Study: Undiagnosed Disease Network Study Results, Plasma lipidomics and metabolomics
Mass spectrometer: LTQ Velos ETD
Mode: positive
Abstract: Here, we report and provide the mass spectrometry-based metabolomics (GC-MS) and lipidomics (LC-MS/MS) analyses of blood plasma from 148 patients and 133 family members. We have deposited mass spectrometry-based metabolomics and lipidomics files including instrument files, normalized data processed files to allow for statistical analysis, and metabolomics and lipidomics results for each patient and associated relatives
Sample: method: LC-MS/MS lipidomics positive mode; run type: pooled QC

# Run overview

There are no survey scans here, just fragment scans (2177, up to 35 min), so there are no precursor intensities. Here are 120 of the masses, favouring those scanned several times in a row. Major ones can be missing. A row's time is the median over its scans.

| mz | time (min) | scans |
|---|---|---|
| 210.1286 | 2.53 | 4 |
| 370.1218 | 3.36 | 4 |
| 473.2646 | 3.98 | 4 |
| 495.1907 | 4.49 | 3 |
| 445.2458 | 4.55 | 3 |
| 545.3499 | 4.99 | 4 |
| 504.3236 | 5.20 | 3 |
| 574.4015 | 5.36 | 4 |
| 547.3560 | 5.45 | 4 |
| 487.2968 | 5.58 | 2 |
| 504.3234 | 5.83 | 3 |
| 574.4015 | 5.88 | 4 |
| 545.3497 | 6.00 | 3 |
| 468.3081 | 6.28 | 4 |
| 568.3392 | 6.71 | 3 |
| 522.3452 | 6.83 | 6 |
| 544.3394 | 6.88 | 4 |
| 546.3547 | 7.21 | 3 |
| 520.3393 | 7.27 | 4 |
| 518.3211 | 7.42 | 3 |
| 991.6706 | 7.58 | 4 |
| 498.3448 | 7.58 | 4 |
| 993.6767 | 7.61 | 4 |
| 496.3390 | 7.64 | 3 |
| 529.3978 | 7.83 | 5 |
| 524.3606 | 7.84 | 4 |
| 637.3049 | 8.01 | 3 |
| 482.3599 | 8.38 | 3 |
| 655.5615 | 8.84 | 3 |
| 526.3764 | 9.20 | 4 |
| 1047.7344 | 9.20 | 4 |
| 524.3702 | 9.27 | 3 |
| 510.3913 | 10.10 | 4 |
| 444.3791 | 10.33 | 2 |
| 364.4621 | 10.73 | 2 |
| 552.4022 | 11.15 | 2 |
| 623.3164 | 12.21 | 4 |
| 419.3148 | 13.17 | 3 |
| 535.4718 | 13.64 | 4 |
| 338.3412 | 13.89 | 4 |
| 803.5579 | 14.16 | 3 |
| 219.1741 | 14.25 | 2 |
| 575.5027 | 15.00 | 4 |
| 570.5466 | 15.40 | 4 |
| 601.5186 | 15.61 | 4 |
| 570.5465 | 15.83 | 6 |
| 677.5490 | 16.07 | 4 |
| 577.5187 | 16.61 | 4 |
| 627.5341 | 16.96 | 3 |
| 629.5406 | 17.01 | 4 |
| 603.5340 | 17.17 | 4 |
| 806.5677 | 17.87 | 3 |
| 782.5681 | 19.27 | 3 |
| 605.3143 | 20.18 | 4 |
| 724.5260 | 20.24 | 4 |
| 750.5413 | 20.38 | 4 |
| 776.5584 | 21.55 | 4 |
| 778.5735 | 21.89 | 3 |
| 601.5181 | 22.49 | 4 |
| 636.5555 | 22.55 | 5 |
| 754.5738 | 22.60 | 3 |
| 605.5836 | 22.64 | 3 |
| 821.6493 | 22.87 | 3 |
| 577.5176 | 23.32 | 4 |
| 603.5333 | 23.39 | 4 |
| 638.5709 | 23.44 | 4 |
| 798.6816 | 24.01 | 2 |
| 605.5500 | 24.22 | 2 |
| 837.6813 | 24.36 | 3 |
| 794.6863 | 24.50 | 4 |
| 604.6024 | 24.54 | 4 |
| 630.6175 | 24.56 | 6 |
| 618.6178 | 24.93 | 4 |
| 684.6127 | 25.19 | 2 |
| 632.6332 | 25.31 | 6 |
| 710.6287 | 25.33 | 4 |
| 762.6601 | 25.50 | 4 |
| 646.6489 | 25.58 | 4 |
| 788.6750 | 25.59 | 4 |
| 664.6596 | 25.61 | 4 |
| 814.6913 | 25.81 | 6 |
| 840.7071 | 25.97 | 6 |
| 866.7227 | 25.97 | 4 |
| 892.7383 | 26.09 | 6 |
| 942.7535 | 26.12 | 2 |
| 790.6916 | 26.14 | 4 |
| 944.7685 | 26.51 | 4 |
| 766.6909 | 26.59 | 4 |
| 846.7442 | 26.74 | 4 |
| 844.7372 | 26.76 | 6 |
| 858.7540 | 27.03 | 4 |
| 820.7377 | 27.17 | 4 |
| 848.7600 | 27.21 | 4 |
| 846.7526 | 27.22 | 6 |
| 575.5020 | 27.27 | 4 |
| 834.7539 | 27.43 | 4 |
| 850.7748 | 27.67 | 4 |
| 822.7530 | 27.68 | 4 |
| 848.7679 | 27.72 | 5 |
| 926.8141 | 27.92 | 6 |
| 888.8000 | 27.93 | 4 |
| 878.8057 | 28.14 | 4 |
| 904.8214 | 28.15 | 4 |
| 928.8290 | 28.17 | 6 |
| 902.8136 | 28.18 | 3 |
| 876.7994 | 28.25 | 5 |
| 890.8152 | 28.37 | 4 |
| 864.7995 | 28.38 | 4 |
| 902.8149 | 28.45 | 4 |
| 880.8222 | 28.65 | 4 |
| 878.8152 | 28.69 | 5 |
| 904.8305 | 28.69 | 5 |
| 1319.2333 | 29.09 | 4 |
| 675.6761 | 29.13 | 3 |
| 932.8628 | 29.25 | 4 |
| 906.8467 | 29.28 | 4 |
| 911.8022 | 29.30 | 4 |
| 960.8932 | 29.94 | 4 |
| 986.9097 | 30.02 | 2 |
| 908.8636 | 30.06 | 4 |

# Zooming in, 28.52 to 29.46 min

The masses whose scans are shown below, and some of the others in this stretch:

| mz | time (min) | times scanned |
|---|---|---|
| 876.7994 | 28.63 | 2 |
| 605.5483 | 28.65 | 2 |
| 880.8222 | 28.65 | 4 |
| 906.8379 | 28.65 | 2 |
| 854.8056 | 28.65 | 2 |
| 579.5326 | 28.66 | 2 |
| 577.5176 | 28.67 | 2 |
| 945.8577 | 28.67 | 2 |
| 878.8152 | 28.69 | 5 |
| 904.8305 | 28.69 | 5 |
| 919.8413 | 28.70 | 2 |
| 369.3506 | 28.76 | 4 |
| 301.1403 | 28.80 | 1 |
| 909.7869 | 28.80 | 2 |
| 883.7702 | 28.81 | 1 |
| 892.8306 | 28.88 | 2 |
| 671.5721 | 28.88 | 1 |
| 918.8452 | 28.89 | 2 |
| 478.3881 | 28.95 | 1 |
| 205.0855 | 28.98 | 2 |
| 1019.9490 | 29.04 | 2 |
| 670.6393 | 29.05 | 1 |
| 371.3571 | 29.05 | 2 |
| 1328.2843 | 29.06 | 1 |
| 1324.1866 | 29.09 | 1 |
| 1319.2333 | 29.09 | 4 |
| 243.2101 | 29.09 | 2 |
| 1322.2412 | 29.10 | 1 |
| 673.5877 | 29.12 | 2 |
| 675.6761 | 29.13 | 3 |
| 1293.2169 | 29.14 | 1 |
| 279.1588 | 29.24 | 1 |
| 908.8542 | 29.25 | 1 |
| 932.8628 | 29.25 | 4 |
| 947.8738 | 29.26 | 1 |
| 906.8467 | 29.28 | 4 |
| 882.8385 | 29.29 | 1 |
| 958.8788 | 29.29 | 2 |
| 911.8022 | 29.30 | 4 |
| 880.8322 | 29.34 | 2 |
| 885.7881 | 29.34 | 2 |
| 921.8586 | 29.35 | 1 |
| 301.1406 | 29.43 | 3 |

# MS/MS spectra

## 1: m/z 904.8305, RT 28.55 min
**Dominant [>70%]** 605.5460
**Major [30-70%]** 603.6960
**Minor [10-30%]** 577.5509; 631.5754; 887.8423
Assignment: Ion formula probably C57H110NO6+. A better scan would help confirm this.

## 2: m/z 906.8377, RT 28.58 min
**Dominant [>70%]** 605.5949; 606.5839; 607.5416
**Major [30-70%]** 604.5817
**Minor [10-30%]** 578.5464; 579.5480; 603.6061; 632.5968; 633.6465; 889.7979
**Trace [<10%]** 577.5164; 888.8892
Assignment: Ion formula probably C57H110NO6+. What was isolated is the M+2 isotope of that ion.

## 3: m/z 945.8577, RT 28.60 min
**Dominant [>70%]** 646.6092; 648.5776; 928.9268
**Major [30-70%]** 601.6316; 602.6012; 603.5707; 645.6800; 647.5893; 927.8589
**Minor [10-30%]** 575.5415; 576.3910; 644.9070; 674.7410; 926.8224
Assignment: Ion formula probably C59H113N2O6+. This ion alone may not settle the call.

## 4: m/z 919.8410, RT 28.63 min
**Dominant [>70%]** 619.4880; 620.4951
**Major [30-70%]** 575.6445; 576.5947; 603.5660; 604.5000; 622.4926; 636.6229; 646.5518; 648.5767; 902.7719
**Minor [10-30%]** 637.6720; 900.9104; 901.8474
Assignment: Ion formula probably C57H111N2O6+. This ion alone may not settle the call.

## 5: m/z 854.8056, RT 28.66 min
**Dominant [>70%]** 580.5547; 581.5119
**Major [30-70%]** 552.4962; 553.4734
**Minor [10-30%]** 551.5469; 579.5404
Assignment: Ion formula probably C53H106NO6+. What was isolated is the M+2 isotope of that ion.

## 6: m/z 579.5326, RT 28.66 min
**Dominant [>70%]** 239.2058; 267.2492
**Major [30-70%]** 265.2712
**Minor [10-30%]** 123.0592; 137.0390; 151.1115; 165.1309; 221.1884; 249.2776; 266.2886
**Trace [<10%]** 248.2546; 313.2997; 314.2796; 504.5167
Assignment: Ion formula C37H71O4+; adduct and structure open. A better scan would help confirm this. Some main peaks are unassigned, so the spectrum may be mixed.

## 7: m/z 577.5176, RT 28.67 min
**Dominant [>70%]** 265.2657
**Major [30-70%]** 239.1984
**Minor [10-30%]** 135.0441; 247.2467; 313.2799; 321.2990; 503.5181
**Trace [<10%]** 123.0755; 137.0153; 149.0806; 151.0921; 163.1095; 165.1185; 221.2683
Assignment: Ion formula C37H69O4+; adduct and structure open. A better scan would help confirm this. Some main peaks are unassigned, so the spectrum may be mixed.

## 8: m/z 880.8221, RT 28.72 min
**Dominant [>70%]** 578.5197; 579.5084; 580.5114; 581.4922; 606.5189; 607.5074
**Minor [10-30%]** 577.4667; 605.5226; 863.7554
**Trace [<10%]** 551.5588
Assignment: Ion formula C55H108NO6+; adduct and structure open. What was isolated is the M+2 isotope of that ion.

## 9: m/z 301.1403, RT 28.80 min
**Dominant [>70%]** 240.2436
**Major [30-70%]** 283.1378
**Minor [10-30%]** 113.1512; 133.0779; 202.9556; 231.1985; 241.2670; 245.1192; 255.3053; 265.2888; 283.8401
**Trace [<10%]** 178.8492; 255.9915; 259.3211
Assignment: Ion formula probably C16H22NaO4+. A better scan would help confirm this. Some main peaks are unassigned, so the spectrum may be mixed.

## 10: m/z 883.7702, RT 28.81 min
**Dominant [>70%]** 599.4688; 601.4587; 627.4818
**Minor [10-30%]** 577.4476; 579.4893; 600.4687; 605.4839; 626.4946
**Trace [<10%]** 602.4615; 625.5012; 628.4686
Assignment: Ion formula C55H104NaO6+; adduct and structure open. A better scan would help confirm this.

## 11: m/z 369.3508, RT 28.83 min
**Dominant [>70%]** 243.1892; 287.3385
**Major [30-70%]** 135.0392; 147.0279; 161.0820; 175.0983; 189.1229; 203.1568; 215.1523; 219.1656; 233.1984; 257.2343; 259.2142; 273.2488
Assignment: Ion formula C27H45+; adduct and structure open. A better scan would help confirm this. Some main peaks are unassigned, so the spectrum may be mixed.

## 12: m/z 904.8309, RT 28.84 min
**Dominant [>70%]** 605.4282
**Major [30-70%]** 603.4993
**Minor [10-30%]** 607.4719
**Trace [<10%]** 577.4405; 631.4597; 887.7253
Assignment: Ion formula C57H110NO6+; adduct and structure open. A better scan would help confirm this. Some main peaks are unassigned, so the spectrum may be mixed.

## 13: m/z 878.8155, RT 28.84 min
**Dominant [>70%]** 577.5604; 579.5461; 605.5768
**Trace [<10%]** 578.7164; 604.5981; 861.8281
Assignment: Ion formula C55H108NO6+; adduct and structure open.

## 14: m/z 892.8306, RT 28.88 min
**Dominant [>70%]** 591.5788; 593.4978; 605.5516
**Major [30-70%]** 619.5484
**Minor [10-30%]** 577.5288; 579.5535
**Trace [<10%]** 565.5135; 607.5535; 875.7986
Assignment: Ion formula C56H110NO6+; adduct and structure open. A better scan would help confirm this.

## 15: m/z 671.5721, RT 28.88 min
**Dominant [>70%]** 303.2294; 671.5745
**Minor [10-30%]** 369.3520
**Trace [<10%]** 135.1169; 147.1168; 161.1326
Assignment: Tentatively the lipid CE 18:2 (C45H76O2, [M+Na]+).
Assigned peaks: 671.5745 C45H76NaO2+ precursor; 369.3520 C27H45+; 303.2294 C18H32NaO2+; 161.1326 C12H17+; 147.1168 C11H15+; 135.1169 C10H15+

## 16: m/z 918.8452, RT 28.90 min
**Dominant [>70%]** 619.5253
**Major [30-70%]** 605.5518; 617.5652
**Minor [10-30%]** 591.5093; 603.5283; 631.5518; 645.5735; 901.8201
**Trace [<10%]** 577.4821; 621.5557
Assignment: Ion formula C58H112NO6+; adduct and structure open. A better scan would help confirm this.

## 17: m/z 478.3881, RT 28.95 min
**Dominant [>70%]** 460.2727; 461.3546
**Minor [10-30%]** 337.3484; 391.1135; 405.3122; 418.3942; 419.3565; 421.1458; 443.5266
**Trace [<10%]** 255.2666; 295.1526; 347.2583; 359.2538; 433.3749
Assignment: Ion formula probably C29H52NO4+. Some main peaks are unassigned, so the spectrum may be mixed.

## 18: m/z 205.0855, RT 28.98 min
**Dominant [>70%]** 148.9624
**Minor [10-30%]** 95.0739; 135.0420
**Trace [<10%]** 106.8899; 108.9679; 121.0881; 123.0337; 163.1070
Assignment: Ion formula C12H13O3+; adduct and structure open. A better scan would help confirm this. Some main peaks are unassigned, so the spectrum may be mixed.

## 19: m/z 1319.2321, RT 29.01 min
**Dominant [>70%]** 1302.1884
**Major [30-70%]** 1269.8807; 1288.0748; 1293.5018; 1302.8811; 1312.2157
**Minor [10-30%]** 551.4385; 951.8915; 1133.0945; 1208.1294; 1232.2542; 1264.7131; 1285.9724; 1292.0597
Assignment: Ion formula probably C90H160NO4+. This ion alone may not settle the call. Some main peaks are unassigned, so the spectrum may be mixed.

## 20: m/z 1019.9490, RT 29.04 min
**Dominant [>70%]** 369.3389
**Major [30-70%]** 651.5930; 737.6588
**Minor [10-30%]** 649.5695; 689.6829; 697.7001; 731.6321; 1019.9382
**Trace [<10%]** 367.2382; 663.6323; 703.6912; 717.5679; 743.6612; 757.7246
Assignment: Ion formula probably C72H123O2+. A better scan would help confirm this. Some main peaks are unassigned, so the spectrum may be mixed.

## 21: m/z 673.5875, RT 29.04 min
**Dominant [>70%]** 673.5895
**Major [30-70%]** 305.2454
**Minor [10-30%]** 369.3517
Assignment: Likely formula C45H78O2 ([M+Na]+, ion C45H78NaO2+). Likely class: Steroids and steroid derivatives.
Assigned peaks: 673.5895 C45H78NaO2+ precursor; 369.3517 C27H45+; 305.2454 C18H34NaO2+

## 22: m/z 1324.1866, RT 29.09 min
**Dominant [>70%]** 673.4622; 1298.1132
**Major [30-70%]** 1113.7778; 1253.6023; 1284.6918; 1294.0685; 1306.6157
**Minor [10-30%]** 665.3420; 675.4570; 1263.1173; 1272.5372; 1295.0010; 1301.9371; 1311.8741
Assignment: Ion formula probably C90H156NaO4+. This ion alone may not settle the call.

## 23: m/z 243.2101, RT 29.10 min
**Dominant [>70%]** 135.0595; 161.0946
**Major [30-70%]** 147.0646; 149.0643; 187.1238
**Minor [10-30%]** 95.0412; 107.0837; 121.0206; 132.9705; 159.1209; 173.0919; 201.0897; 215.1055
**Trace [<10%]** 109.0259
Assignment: Ion formula C18H27+; adduct and structure open. A better scan would help confirm this. Some main peaks are unassigned, so the spectrum may be mixed.

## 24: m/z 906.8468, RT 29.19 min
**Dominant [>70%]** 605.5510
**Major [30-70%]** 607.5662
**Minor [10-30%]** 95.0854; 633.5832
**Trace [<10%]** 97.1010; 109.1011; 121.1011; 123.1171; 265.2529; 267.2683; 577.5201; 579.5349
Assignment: [M+NH4]+ of TG 54:1, C57H108O6 (rule-based lipid annotation).
Assigned peaks: 633.5832 C41H77O4+; 607.5662 C39H75O4+; 605.5510 C39H73O4+; 579.5349 C37H71O4+; 577.5201 C37H69O4+; 267.2683 C18H35O+; 265.2529 C18H33O+; 123.1171 C9H15+; 121.1011 C9H13+; 109.1011 C8H13+; 97.1010 C7H13+; 95.0854 C7H11+

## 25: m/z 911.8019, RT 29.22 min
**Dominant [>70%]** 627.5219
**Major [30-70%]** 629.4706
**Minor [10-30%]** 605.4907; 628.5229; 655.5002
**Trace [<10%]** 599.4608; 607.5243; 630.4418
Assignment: Appears at about the same time as scan 24, and together they fit one molecule, C57H108O6, as [M+NH4]+ there and [M+Na]+ here. The ion is then C57H108NaO6+.

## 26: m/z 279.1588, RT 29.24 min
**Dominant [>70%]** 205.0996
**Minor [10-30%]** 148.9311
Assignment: Ion formula C16H23O4+; adduct and structure open. A better scan would help confirm this.

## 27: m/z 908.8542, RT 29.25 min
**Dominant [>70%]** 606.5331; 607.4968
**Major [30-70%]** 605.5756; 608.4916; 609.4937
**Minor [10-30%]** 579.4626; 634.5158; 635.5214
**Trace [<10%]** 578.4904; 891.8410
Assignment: Ion formula C57H112NO6+; adduct and structure open. What was isolated is the M+2 isotope of that ion.

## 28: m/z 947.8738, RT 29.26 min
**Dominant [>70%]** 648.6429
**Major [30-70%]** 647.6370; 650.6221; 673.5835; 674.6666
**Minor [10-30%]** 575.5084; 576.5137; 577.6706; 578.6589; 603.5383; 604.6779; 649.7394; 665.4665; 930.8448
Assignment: Ion formula probably C59H115N2O6+. This ion alone may not settle the call.
Assigned peaks: 604.6779 C42H86N+; 578.6589 C40H84N+; 576.5137 C37H68O4+•

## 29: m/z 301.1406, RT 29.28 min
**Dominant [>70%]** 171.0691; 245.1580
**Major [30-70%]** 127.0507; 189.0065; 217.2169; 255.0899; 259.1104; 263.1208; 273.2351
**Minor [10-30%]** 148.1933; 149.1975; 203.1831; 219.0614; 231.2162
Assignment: Ion formula probably C16H22NaO4+. A better scan would help confirm this. Some main peaks are unassigned, so the spectrum may be mixed.

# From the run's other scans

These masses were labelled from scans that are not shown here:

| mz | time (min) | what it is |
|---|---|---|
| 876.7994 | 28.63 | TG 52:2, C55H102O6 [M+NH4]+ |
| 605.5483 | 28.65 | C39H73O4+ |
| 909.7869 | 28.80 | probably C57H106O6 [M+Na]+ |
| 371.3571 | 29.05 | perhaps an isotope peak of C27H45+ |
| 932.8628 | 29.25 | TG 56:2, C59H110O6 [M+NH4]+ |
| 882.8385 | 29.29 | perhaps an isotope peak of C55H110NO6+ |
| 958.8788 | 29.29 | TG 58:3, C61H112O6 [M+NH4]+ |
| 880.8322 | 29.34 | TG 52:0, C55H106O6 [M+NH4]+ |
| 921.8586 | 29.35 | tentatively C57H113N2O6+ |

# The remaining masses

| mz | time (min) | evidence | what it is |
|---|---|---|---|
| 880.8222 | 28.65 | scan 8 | perhaps an isotope peak of C55H108NO6+ |
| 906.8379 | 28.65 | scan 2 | perhaps an isotope peak of C57H110NO6+ |
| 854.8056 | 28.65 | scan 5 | perhaps an isotope peak of C53H106NO6+ |
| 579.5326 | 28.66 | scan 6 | probably C37H71O4+ (the spectrum may be mixed) |
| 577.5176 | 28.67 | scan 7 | probably C37H69O4+ (the spectrum may be mixed) |
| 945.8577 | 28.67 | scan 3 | tentatively C59H113N2O6+ |
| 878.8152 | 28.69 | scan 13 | probably C55H108NO6+ |
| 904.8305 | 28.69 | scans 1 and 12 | tentatively C57H110NO6+ |
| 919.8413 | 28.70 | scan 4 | tentatively C57H111N2O6+ |
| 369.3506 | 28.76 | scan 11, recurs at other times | probably C27H45+ (the spectrum may be mixed) (perhaps background, or a peak's tail) |
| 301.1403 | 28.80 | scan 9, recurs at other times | tentatively C16H22NaO4+ (the spectrum may be mixed) (perhaps background, or a peak's tail) |
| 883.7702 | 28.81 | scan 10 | probably C55H104NaO6+ |
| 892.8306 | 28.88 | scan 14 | probably C56H110NO6+ |
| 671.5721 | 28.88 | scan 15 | tentatively CE 18:2, C45H76O2 [M+Na]+ |
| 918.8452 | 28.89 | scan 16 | probably C58H112NO6+ |
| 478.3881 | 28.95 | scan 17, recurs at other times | tentatively C29H52NO4+ (the spectrum may be mixed) (perhaps background, or a peak's tail) |
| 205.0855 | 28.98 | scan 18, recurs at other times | probably C12H13O3+ (the spectrum may be mixed) (perhaps background, or a peak's tail) |
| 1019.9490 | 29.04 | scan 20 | tentatively C72H123O2+ (the spectrum may be mixed) |
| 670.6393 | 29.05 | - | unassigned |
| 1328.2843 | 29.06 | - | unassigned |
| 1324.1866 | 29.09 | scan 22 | tentatively C90H156NaO4+ |
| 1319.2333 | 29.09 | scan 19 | tentatively C90H160NO4+ (the spectrum may be mixed) |
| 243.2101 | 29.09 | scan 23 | probably C18H27+ (the spectrum may be mixed) |
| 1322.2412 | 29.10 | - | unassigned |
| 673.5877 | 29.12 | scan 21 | probably C45H78O2 [M+Na]+ |
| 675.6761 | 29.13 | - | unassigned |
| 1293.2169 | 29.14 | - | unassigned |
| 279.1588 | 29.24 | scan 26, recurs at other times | probably C16H23O4+ (perhaps background, or a peak's tail) |
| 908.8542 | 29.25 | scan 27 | perhaps an isotope peak of C57H112NO6+ |
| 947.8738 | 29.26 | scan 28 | tentatively C59H115N2O6+ |
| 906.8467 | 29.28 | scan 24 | TG 54:1, C57H108O6 [M+NH4]+ |
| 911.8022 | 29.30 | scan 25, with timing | probably [M+Na]+ of the molecule that gives 906.8467 (TG 54:1) |
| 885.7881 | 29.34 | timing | probably [M+Na]+ of the molecule that gives 880.8322 (TG 52:0) |
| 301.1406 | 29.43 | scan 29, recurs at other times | tentatively C16H22NaO4+ (the spectrum may be mixed) (perhaps background, or a peak's tail) |

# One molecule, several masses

- At 29.28 min, 2 masses probably come from one molecule, TG 54:1 (C57H108O6): 906.8467 [M+NH4]+ and 911.8022 [M+Na]+.
- At 29.34 min, 2 masses probably come from one molecule, TG 52:0 (C55H106O6): 880.8322 [M+NH4]+ and 885.7881 [M+Na]+.